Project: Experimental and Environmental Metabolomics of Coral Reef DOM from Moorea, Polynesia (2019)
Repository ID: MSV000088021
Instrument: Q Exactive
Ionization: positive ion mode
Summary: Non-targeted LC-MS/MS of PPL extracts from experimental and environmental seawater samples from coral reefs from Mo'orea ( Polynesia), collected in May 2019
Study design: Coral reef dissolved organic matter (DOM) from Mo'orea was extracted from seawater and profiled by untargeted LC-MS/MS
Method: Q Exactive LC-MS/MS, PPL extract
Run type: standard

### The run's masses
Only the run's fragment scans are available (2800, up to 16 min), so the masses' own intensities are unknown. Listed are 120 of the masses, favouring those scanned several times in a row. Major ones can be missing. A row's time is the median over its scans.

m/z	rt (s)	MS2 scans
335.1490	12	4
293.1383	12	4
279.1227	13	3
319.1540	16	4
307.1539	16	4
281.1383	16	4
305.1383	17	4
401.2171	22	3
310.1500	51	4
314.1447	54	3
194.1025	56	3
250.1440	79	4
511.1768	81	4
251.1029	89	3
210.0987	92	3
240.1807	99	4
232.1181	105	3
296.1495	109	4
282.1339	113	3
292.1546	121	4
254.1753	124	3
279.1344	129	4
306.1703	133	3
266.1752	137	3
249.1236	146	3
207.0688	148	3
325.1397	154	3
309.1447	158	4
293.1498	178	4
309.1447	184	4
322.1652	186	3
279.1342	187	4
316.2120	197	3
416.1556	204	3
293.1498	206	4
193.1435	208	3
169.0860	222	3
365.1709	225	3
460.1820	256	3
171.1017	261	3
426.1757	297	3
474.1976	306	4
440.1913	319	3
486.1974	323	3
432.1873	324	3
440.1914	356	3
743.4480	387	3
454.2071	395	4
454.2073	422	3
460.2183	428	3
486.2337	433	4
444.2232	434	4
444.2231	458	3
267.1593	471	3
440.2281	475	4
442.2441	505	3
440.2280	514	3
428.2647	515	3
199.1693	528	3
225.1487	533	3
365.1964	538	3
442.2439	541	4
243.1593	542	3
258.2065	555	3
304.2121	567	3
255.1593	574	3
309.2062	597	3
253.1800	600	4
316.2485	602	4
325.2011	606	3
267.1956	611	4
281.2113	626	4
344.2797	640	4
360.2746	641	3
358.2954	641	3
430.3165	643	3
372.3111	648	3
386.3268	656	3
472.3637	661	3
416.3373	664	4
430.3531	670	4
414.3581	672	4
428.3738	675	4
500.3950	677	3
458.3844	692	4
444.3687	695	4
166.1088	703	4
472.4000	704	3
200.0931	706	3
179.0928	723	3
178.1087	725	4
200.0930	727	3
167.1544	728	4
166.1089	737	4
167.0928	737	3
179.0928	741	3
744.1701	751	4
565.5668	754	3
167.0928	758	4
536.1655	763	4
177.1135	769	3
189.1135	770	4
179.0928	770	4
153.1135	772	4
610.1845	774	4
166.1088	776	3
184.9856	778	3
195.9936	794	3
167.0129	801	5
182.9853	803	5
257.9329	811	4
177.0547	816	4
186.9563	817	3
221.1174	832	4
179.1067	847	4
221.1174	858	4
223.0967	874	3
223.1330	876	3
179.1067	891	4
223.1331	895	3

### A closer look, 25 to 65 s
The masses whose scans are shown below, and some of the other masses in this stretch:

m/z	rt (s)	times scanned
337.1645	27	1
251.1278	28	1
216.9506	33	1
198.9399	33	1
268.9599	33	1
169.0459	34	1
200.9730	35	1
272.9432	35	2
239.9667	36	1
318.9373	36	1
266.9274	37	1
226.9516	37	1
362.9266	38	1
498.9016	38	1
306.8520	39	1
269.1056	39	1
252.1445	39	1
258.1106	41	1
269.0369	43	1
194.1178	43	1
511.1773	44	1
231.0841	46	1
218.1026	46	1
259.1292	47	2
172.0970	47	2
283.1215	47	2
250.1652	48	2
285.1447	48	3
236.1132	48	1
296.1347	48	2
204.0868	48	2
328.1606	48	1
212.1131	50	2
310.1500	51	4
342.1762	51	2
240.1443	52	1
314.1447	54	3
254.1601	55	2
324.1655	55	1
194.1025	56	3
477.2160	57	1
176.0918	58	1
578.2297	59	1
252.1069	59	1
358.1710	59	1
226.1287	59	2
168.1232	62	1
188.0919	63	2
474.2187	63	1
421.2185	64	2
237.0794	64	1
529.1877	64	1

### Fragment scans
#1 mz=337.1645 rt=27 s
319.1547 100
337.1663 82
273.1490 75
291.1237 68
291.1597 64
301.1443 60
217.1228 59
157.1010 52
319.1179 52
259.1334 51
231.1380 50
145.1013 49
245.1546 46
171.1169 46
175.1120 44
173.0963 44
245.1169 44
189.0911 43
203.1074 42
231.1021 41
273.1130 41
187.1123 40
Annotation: C18H25O6+; most likely C18H24O6 as [M+H]+. No structure assigned. Estimated probability 0.93.
Annotated peaks:
337.1663: C18H25O6+ precursor
319.1547: C18H23O5+ (loss of H2O)
301.1443: C18H21O4+ (loss of 2 H2O)
291.1597: C17H23O4+ (loss of CH2O2)
291.1237: C16H19O5+ (loss of C2H6O)
273.1490: C17H21O3+ (loss of CH2O2 + H2O)
273.1130: C16H17O4+
259.1334: C16H19O3+ (loss of C2H6O3)
245.1546: C16H21O2+ (loss of C2H4O4)
245.1169: C15H17O3+ (loss of C3H8O3)
231.1380: C15H19O2+ (loss of C3H6O4)
231.1021: C14H15O3+ (loss of C4H10O3)
217.1228: C14H17O2+ (loss of C4H8O4)
203.1074: C13H15O2+ (loss of C5H10O4)
189.0911: C12H13O2+ (loss of C6H12O4)
187.1123: C13H15O+ (loss of C5H10O5)
175.1120: C12H15O+ (loss of C6H10O5)
173.0963: C12H13O+ (loss of C6H12O5)
171.1169: C13H15+ (loss of C5H10O6)
157.1010: C12H13+ (loss of C6H12O6)
145.1013: C11H13+ (loss of C7H12O6)

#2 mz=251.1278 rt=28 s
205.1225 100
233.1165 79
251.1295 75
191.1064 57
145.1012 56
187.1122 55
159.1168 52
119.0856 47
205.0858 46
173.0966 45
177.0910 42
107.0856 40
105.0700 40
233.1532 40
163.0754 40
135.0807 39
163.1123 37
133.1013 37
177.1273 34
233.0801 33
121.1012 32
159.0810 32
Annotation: C14H19O4+; most likely C14H18O4 as [M+H]+. No structure assigned. Estimated probability 0.85.
Annotated peaks:
251.1295: C14H19O4+ precursor
233.1165: C14H17O3+ (loss of H2O)
205.1225: C13H17O2+ (loss of CH2O2)
205.0858: C12H13O3+ (loss of C2H6O)
191.1064: C12H15O2+ (loss of C2H4O2)
187.1122: C13H15O+ (loss of CH2O2 + H2O)
177.1273: C12H17O+ (loss of C2H2O3)
177.0910: C11H13O2+ (loss of C3H6O2)
173.0966: C12H13O+ (loss of C2H6O3)
163.1123: C11H15O+ (loss of C3H4O3)
163.0754: C10H11O2+ (loss of C4H8O2)
159.1168: C12H15+ (loss of C2H4O4)
159.0810: C11H11O+ (loss of C3H8O3)
145.1012: C11H13+ (loss of C3H6O4)
135.0807: C9H11O+ (loss of C5H8O3)
133.1013: C10H13+ (loss of C4H6O4)
121.1012: C9H13+ (loss of C5H6O4)
119.0856: C9H11+ (loss of C5H8O4)
107.0856: C8H11+ (loss of C6H8O4)
105.0700: C8H9+ (loss of C6H10O4)

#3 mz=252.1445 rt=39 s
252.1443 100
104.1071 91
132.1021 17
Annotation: Best ion formula, uncertain: C10H22NO6+. Estimated probability 0.80.
Annotated peaks:
252.1443: C10H22NO6+ precursor
132.1021: C6H14NO2+ (loss of C4H8O4)
104.1071: C5H14NO+ (loss of C5H8O5)

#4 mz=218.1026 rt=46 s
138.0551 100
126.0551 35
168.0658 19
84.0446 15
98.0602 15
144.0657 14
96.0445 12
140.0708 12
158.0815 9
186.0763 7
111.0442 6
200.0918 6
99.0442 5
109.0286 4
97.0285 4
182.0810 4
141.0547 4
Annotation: Composition C9H16NO5+; not identified further. Estimated probability 1.00.
Annotated peaks:
200.0918: C9H14NO4+ (loss of H2O)
186.0763: C8H12NO4+ (loss of CH4O)
182.0810: C9H12NO3+ (loss of 2 H2O)
168.0658: C8H10NO3+
158.0815: C7H12NO3+ (loss of C2H4O2)
144.0657: C6H10NO3+ (loss of C3H6O2)
141.0547: C7H9O3+ (loss of C2H7NO2)
140.0708: C7H10NO2+ (loss of C2H6O3)
138.0551: C7H8NO2+
126.0551: C6H8NO2+ (loss of C3H8O3)
111.0442: C6H7O2+ (loss of C3H9NO3)
109.0286: C6H5O2+
99.0442: C5H7O2+ (loss of C4H9NO3)
98.0602: C5H8NO+ (loss of C4H8O4)
97.0285: C5H5O2+ (loss of C4H11NO3)
96.0445: C5H6NO+ (loss of C4H10O4)
84.0446: C4H6NO+ (loss of C5H10O4)

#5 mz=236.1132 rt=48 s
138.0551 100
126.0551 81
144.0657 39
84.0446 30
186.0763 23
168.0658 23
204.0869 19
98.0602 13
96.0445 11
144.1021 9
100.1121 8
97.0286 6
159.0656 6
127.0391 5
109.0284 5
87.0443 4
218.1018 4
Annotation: Likely Methyl 2-acetamido-2-deoxy-glucopyranoside, COC1OC(CO)C(O)C(O)C1NC(C)=O or a close isomer (C9H17NO6, [M+H]+). Estimated probability 0.77. Class: Organooxygen compounds.
Annotated peaks:
218.1018: C9H16NO5+ (loss of H2O)
204.0869: C8H14NO5+ (loss of CH4O)
186.0763: C8H12NO4+
168.0658: C8H10NO3+
159.0656: C7H11O4+ (loss of C2H7NO2)
144.1021: C7H14NO2+ (loss of C2H4O4)
144.0657: C6H10NO3+ (loss of C3H8O3)
138.0551: C7H8NO2+
127.0391: C6H7O3+
126.0551: C6H8NO2+
109.0284: C6H5O2+
100.1121: C6H14N+ (loss of C3H4O6)
98.0602: C5H8NO+ (loss of C4H10O5)
97.0286: C5H5O2+
96.0445: C5H6NO+
87.0443: C4H7O2+ (loss of C5H11NO4)
84.0446: C4H6NO+ (loss of C5H12O5)

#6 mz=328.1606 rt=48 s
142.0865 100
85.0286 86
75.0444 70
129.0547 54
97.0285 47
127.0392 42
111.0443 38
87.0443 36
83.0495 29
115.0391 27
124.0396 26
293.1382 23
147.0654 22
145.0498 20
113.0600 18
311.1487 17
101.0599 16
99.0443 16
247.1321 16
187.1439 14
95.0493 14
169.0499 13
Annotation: Composition C12H26NO9+; not identified further. Estimated probability 1.00.
Annotated peaks:
169.0499: C8H9O4+
147.0654: C6H11O4+ (loss of C6H15NO5)
145.0498: C6H9O4+
129.0547: C6H9O3+
127.0392: C6H7O3+
115.0391: C5H7O3+
113.0600: C6H9O2+
111.0443: C6H7O2+
101.0599: C5H9O2+
99.0443: C5H7O2+
97.0285: C5H5O2+
95.0493: C6H7O+
87.0443: C4H7O2+
85.0286: C4H5O2+
83.0495: C5H7O+
75.0444: C3H7O2+

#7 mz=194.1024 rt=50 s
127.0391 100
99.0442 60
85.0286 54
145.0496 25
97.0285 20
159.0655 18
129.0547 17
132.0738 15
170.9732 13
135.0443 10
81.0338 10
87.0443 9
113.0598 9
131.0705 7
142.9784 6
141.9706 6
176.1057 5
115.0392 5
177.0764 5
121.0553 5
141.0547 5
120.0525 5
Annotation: C7H16NO5+; most likely C7H12O5 as [M+NH4]+. No structure assigned. Estimated probability 0.97.
Annotated peaks:
177.0764: C7H13O5+ (loss of NH3)
159.0655: C7H11O4+ (loss of H2O + NH3)
145.0496: C6H9O4+
141.0547: C7H9O3+ (loss of 2 H2O + NH3)
131.0705: C6H11O3+ (loss of CH5NO2)
129.0547: C6H9O3+
127.0391: C6H7O3+
115.0392: C5H7O3+
113.0598: C6H9O2+
99.0442: C5H7O2+
97.0285: C5H5O2+
87.0443: C4H7O2+ (loss of C3H9NO3)
85.0286: C4H5O2+
81.0338: C5H5O+

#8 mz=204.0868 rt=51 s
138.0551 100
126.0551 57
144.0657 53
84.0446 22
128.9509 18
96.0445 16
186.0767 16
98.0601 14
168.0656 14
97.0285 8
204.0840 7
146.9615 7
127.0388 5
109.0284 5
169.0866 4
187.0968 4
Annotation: Composition C8H14NO5+; not identified further. Possibly formed in the source. Estimated probability 1.00.
Annotated peaks:
186.0767: C8H12NO4+ (loss of H2O)
168.0656: C8H10NO3+ (loss of 2 H2O)
144.0657: C6H10NO3+ (loss of C2H4O2)
138.0551: C7H8NO2+
127.0388: C6H7O3+ (loss of C2H7NO2)
126.0551: C6H8NO2+ (loss of C2H6O3)
109.0284: C6H5O2+
98.0601: C5H8NO+ (loss of C3H6O4)
97.0285: C5H5O2+ (loss of C3H9NO3)
96.0445: C5H6NO+ (loss of C3H8O4)
84.0446: C4H6NO+ (loss of C4H8O4)

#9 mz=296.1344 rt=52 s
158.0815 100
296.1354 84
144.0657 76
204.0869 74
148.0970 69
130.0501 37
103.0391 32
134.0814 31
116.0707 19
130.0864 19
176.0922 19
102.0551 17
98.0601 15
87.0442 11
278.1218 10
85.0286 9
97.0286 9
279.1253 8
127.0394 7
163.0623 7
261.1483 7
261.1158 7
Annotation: C11H22NO8+; most likely C11H21NO8 as [M+H]+. No structure assigned. This scan alone may not settle the call. Estimated probability 0.83.
Annotated peaks:
296.1354: C11H22NO8+ precursor
204.0869: C8H14NO5+ (loss of C3H8O3)
176.0922: C7H14NO4+ (loss of C4H8O4)
158.0815: C7H12NO3+ (loss of C4H10O5)
148.0970: C6H14NO3+ (loss of C5H8O5)
144.0657: C6H10NO3+ (loss of C5H12O5)
134.0814: C5H12NO3+ (loss of C6H10O5)
130.0864: C6H12NO2+ (loss of C5H10O6)
130.0501: C5H8NO3+ (loss of C6H14O5)
127.0394: C6H7O3+
116.0707: C5H10NO2+ (loss of C6H12O6)
103.0391: C4H7O3+ (loss of C7H15NO5)
102.0551: C4H8NO2+ (loss of C7H14O6)
98.0601: C5H8NO+ (loss of C6H14O7)
97.0286: C5H5O2+
87.0442: C4H7O2+
85.0286: C4H5O2+

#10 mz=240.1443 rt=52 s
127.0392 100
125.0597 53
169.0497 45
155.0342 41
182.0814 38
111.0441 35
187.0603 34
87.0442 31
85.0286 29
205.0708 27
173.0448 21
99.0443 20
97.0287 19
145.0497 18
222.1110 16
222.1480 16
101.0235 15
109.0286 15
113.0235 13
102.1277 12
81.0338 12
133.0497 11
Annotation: Small ions: 102.1277 C6H16N+. No formula scored well. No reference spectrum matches.

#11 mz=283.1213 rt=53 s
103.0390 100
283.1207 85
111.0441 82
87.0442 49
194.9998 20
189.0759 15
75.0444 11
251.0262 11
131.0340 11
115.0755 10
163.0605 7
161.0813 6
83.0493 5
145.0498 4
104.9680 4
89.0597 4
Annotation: Candidate ion formulas, none certain: C11H23O6S+, score 0.75. If right, neutral C11H22O6S, [M+H]+. If C11H23O6S+: peaks explained: 189.0759 C8H13O5+, 163.0605 C6H11O5+, 161.0813 C7H13O4+, 145.0498 C6H9O4+, 131.0340 C5H7O4+, 115.0755 C6H11O2+, 111.0441 C6H7O2+, 103.0390 C4H7O3+, 89.0597 C4H9O2+, 87.0442 C4H7O2+, 83.0493 C5H7O+, 75.0444 C3H7O2+. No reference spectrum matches.

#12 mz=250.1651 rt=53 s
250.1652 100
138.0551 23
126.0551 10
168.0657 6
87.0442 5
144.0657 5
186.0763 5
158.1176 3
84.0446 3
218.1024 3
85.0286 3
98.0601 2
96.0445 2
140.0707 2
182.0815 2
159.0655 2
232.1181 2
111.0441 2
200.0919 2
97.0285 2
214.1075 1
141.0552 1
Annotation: Composition C11H24NO5+; not identified further. This scan alone may not settle the call.

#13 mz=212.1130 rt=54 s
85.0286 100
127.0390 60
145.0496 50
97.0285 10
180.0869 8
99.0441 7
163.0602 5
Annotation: Tentatively Methyl beta-galactoside, COC1OC(CO)C(O)C(O)C1O or a related isomer (C7H14O6, [M+NH4]+). Estimated probability 0.50. Class: Organooxygen compounds.
Annotated peaks:
180.0869: C6H14NO5+ (loss of CH4O)
163.0602: C6H11O5+
145.0496: C6H9O4+
127.0390: C6H7O3+
99.0441: C5H7O2+
97.0285: C5H5O2+
85.0286: C4H5O2+

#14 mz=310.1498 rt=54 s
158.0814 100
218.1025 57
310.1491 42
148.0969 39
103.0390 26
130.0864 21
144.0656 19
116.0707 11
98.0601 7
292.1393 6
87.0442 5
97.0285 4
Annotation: Composition C12H24NO8+; not identified further. Estimated probability 0.97.
Annotated peaks:
310.1491: C12H24NO8+ precursor
292.1393: C12H22NO7+ (loss of H2O)
218.1025: C9H16NO5+ (loss of C3H8O3)
158.0814: C7H12NO3+ (loss of C5H12O5)
148.0969: C6H14NO3+ (loss of C6H10O5)
144.0656: C6H10NO3+ (loss of C6H14O5)
130.0864: C6H12NO2+ (loss of C6H12O6)
116.0707: C5H10NO2+ (loss of C7H14O6)
103.0390: C4H7O3+
98.0601: C5H8NO+
97.0285: C5H5O2+
87.0442: C4H7O2+

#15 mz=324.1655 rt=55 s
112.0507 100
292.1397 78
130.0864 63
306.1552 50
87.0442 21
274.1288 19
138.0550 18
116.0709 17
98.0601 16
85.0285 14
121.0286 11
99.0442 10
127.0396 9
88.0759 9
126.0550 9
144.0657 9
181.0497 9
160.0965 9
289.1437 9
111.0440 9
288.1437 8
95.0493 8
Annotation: C13H26NO8+; most likely C13H25NO8 as [M+H]+. No structure assigned. This scan alone may not settle the call. Estimated probability 0.89.
Annotated peaks:
306.1552: C13H24NO7+ (loss of H2O)
292.1397: C12H22NO7+ (loss of CH4O)
288.1437: C13H22NO6+ (loss of 2 H2O)
274.1288: C12H20NO6+
160.0965: C7H14NO3+ (loss of C6H12O5)
144.0657: C6H10NO3+ (loss of C7H16O5)
138.0550: C7H8NO2+
130.0864: C6H12NO2+ (loss of C7H14O6)
127.0396: C6H7O3+
126.0550: C6H8NO2+
121.0286: C7H5O2+
116.0709: C5H10NO2+
111.0440: C6H7O2+
99.0442: C5H7O2+
98.0601: C5H8NO+
95.0493: C6H7O+
88.0759: C4H10NO+
87.0442: C4H7O2+
85.0285: C4H5O2+

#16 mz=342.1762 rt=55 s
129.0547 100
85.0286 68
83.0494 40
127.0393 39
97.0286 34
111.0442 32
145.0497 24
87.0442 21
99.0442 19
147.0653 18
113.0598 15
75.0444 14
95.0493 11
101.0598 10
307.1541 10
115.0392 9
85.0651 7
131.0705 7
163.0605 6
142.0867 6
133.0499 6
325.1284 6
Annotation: C13H28NO9+; most likely C13H24O9 as [M+NH4]+. No structure assigned. Estimated probability 0.98.
Annotated peaks:
163.0605: C6H11O5+ (loss of C7H17NO4)
147.0653: C6H11O4+ (loss of C7H17NO5)
145.0497: C6H9O4+
133.0499: C5H9O4+
131.0705: C6H11O3+
129.0547: C6H9O3+
127.0393: C6H7O3+
115.0392: C5H7O3+
113.0598: C6H9O2+
111.0442: C6H7O2+
101.0598: C5H9O2+
99.0442: C5H7O2+
97.0286: C5H5O2+
95.0493: C6H7O+
87.0442: C4H7O2+
85.0651: C5H9O+
85.0286: C4H5O2+
83.0494: C5H7O+
75.0444: C3H7O2+

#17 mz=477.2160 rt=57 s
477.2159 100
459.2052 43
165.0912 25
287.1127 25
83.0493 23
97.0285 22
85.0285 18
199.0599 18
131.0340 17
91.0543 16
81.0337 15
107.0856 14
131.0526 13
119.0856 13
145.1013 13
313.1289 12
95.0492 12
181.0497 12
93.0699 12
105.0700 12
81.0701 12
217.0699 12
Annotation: Mass differences fit H2O to 459.2052. Small ions: 165.0912 C10H13O2+, 145.1013 C11H13+, 131.0340 C5H7O4+, 119.0856 C9H11+, 107.0856 C8H11+, 105.0700 C8H9+, 97.0285 C5H5O2+, 95.0492 C6H7O+, 93.0699 C7H9+, 91.0543 C7H7+, 85.0285 C4H5O2+, 83.0493 C5H7O+, 81.0701 C6H9+, 81.0337 C5H5O+. Possible markers: 91.0543 (benzyl or tropylium). Candidate ion formulas, none certain: C22H39O7P2+, score 0.39; C22H37O9S+, score 0.11. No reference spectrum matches.

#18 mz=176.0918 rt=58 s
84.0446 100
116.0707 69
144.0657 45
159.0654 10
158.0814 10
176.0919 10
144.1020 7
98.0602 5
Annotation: [M+H]+ of C7H13NO4; best candidate, uncertain: dimethyl 2-aminopentanedioate, COC(=O)CCC(N)C(=O)OC. Estimated probability 0.70. Class: Carboxylic acids and derivatives.
Annotated peaks:
176.0919: C7H14NO4+ precursor
159.0654: C7H11O4+ (loss of NH3)
158.0814: C7H12NO3+ (loss of H2O)
144.0657: C6H10NO3+ (loss of CH4O)
116.0707: C5H10NO2+ (loss of C2H4O2)
98.0602: C5H8NO+ (loss of C2H6O3)
84.0446: C4H6NO+ (loss of C3H8O3)
Structure candidates for C7H13NO4 [M+H]+, most likely first:
dimethyl 2-aminopentanedioate, COC(=O)CCC(N)C(=O)OC (0.70)
none of these (0.30)

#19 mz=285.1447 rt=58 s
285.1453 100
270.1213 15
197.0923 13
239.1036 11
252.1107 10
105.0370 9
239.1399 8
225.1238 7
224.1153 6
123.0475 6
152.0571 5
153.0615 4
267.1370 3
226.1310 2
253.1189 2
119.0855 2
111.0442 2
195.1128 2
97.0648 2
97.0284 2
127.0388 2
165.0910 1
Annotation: C13H21N2O5+; most likely C13H20N2O5 as [M+H]+. No structure assigned. Estimated probability 0.76.
Annotated peaks:
285.1453: C13H21N2O5+ precursor
270.1213: C12H18N2O5+•
253.1189: C12H17N2O4+ (loss of CH4O)
252.1107: C12H16N2O4+•
239.1399: C12H19N2O3+ (loss of CH2O2)
239.1036: C11H15N2O4+ (loss of C2H6O)
226.1310: C11H18N2O3+•
225.1238: C11H17N2O3+ (loss of C2H4O2)
224.1153: C11H16N2O3+•
197.0923: C9H13N2O3+ (loss of C4H8O2)
195.1128: C10H15N2O2+ (loss of C3H6O3)
165.0910: C10H13O2+ (loss of C3H8N2O3)
127.0388: C6H7O3+ (loss of C7H14N2O2)
119.0855: C9H11+ (loss of C4H10N2O5)
111.0442: C6H7O2+ (loss of C7H14N2O3)
97.0648: C6H9O+ (loss of C7H12N2O4)
97.0284: C5H5O2+ (loss of C8H16N2O3)
Structure candidates for C13H20N2O5 [M+H]+, most likely first:
Palythene, CC=CNC1=C(OC)C(=NCC(=O)O)CC(O)(CO)C1 (0.17)
none of these (0.83)

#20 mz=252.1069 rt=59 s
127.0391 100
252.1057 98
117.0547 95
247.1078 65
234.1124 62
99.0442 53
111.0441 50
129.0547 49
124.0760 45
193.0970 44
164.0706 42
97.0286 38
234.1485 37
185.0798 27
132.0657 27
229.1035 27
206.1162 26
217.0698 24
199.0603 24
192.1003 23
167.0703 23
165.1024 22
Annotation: Mass differences fit H2O + NH3 to 217.0698. Small ions: 132.0657 C5H10NO3+, 129.0547 C6H9O3+, 124.0760 C7H10NO+, 117.0547 C5H9O3+, 111.0441 C6H7O2+, 99.0442 C5H7O2+, 97.0286 C5H5O2+. No formula scored well. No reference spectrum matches.

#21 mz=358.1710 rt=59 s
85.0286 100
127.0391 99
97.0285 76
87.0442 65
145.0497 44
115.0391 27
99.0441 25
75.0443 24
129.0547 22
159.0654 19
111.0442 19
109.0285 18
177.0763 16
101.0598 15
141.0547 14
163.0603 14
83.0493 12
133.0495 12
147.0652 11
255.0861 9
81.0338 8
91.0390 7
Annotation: C13H28NO10+; most likely C13H24O10 as [M+NH4]+. No structure assigned. Estimated probability 0.99.
Annotated peaks:
255.0861: C12H15O6+
177.0763: C7H13O5+ (loss of C6H15NO5)
163.0603: C6H11O5+ (loss of C7H17NO5)
159.0654: C7H11O4+
147.0652: C6H11O4+
145.0497: C6H9O4+
141.0547: C7H9O3+
133.0495: C5H9O4+
129.0547: C6H9O3+
127.0391: C6H7O3+
115.0391: C5H7O3+
111.0442: C6H7O2+
109.0285: C6H5O2+
101.0598: C5H9O2+
99.0441: C5H7O2+
97.0285: C5H5O2+
91.0390: C3H7O3+
87.0442: C4H7O2+
85.0286: C4H5O2+
83.0493: C5H7O+
81.0338: C5H5O+
75.0443: C3H7O2+

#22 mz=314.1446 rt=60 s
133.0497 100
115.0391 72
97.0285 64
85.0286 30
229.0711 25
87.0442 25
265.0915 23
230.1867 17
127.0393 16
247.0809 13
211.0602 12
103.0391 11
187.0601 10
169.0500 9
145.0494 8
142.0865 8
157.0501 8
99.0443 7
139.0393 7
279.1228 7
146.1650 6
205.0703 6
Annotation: C11H24NO9+; most likely C11H20O9 as [M+NH4]+. No structure assigned. Estimated probability 0.96.
Annotated peaks:
265.0915: C10H17O8+
247.0809: C10H15O7+
229.0711: C10H13O6+
211.0602: C10H11O5+
205.0703: C8H13O6+
187.0601: C8H11O5+
169.0500: C8H9O4+
157.0501: C7H9O4+
145.0494: C6H9O4+
139.0393: C7H7O3+
133.0497: C5H9O4+ (loss of C6H15NO5)
127.0393: C6H7O3+
115.0391: C5H7O3+
103.0391: C4H7O3+
99.0443: C5H7O2+
97.0285: C5H5O2+
87.0442: C4H7O2+
85.0286: C4H5O2+

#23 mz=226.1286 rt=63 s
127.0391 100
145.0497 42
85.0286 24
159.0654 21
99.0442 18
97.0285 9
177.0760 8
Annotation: C8H20NO6+; most likely C8H16O6 as [M+NH4]+. No structure assigned. Estimated probability 0.98. Class: Organooxygen compounds.
Annotated peaks:
177.0760: C7H13O5+
159.0654: C7H11O4+
145.0497: C6H9O4+
127.0391: C6H7O3+
99.0442: C5H7O2+
97.0285: C5H5O2+
85.0286: C4H5O2+

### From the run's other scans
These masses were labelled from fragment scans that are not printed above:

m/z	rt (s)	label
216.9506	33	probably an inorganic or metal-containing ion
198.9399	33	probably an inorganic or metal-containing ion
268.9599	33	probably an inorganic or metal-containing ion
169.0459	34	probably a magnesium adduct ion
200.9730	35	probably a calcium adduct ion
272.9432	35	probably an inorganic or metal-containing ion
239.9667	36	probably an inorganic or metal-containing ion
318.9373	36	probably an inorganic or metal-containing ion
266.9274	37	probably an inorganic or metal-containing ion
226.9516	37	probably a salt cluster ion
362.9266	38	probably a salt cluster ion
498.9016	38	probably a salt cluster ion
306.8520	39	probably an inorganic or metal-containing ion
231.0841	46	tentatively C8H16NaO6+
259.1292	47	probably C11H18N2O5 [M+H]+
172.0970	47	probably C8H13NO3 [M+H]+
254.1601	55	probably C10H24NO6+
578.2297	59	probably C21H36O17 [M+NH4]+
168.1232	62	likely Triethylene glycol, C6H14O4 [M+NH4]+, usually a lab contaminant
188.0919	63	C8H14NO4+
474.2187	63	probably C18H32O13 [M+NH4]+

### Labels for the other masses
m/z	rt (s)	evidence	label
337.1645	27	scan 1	probably C18H24O6 [M+H]+
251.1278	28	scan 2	probably C14H18O4 [M+H]+
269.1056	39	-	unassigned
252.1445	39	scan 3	tentatively C10H22NO6+
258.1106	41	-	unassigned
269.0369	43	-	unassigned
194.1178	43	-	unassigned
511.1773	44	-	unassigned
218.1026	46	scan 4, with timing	probably [M+H-H2O]+ of the molecule that gives 236.1132 (likely Methyl 2-acetamido-2-deoxy-glucopyranoside or an isomer)
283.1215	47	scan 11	unassigned
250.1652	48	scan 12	probably C11H24NO5+
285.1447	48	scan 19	probably C13H20N2O5 [M+H]+
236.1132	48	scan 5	likely Methyl 2-acetamido-2-deoxy-glucopyranoside or an isomer, C9H17NO6 [M+H]+
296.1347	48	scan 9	probably C11H21NO8 [M+H]+
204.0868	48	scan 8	C8H14NO5+
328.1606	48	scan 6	C12H26NO9+
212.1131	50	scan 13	tentatively Methyl beta-galactoside or an isomer, C7H14O6 [M+NH4]+
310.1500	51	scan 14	C12H24NO8+
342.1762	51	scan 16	probably C13H24O9 [M+NH4]+
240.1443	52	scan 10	unassigned
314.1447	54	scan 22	probably C11H20O9 [M+NH4]+
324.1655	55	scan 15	probably C13H25NO8 [M+H]+
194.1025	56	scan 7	probably C7H12O5 [M+NH4]+
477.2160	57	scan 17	unassigned
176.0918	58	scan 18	tentatively dimethyl 2-aminopentanedioate, C7H13NO4 [M+H]+
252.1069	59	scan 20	unassigned
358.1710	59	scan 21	probably C13H24O10 [M+NH4]+
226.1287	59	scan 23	probably C8H16O6 [M+NH4]+
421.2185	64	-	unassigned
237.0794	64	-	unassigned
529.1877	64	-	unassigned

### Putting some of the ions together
- At 48 s, 2 masses probably come from one molecule, likely Methyl 2-acetamido-2-deoxy-glucopyranoside or an isomer (C9H17NO6): 236.1132 [M+H]+ and 218.1026 [M+H-H2O]+.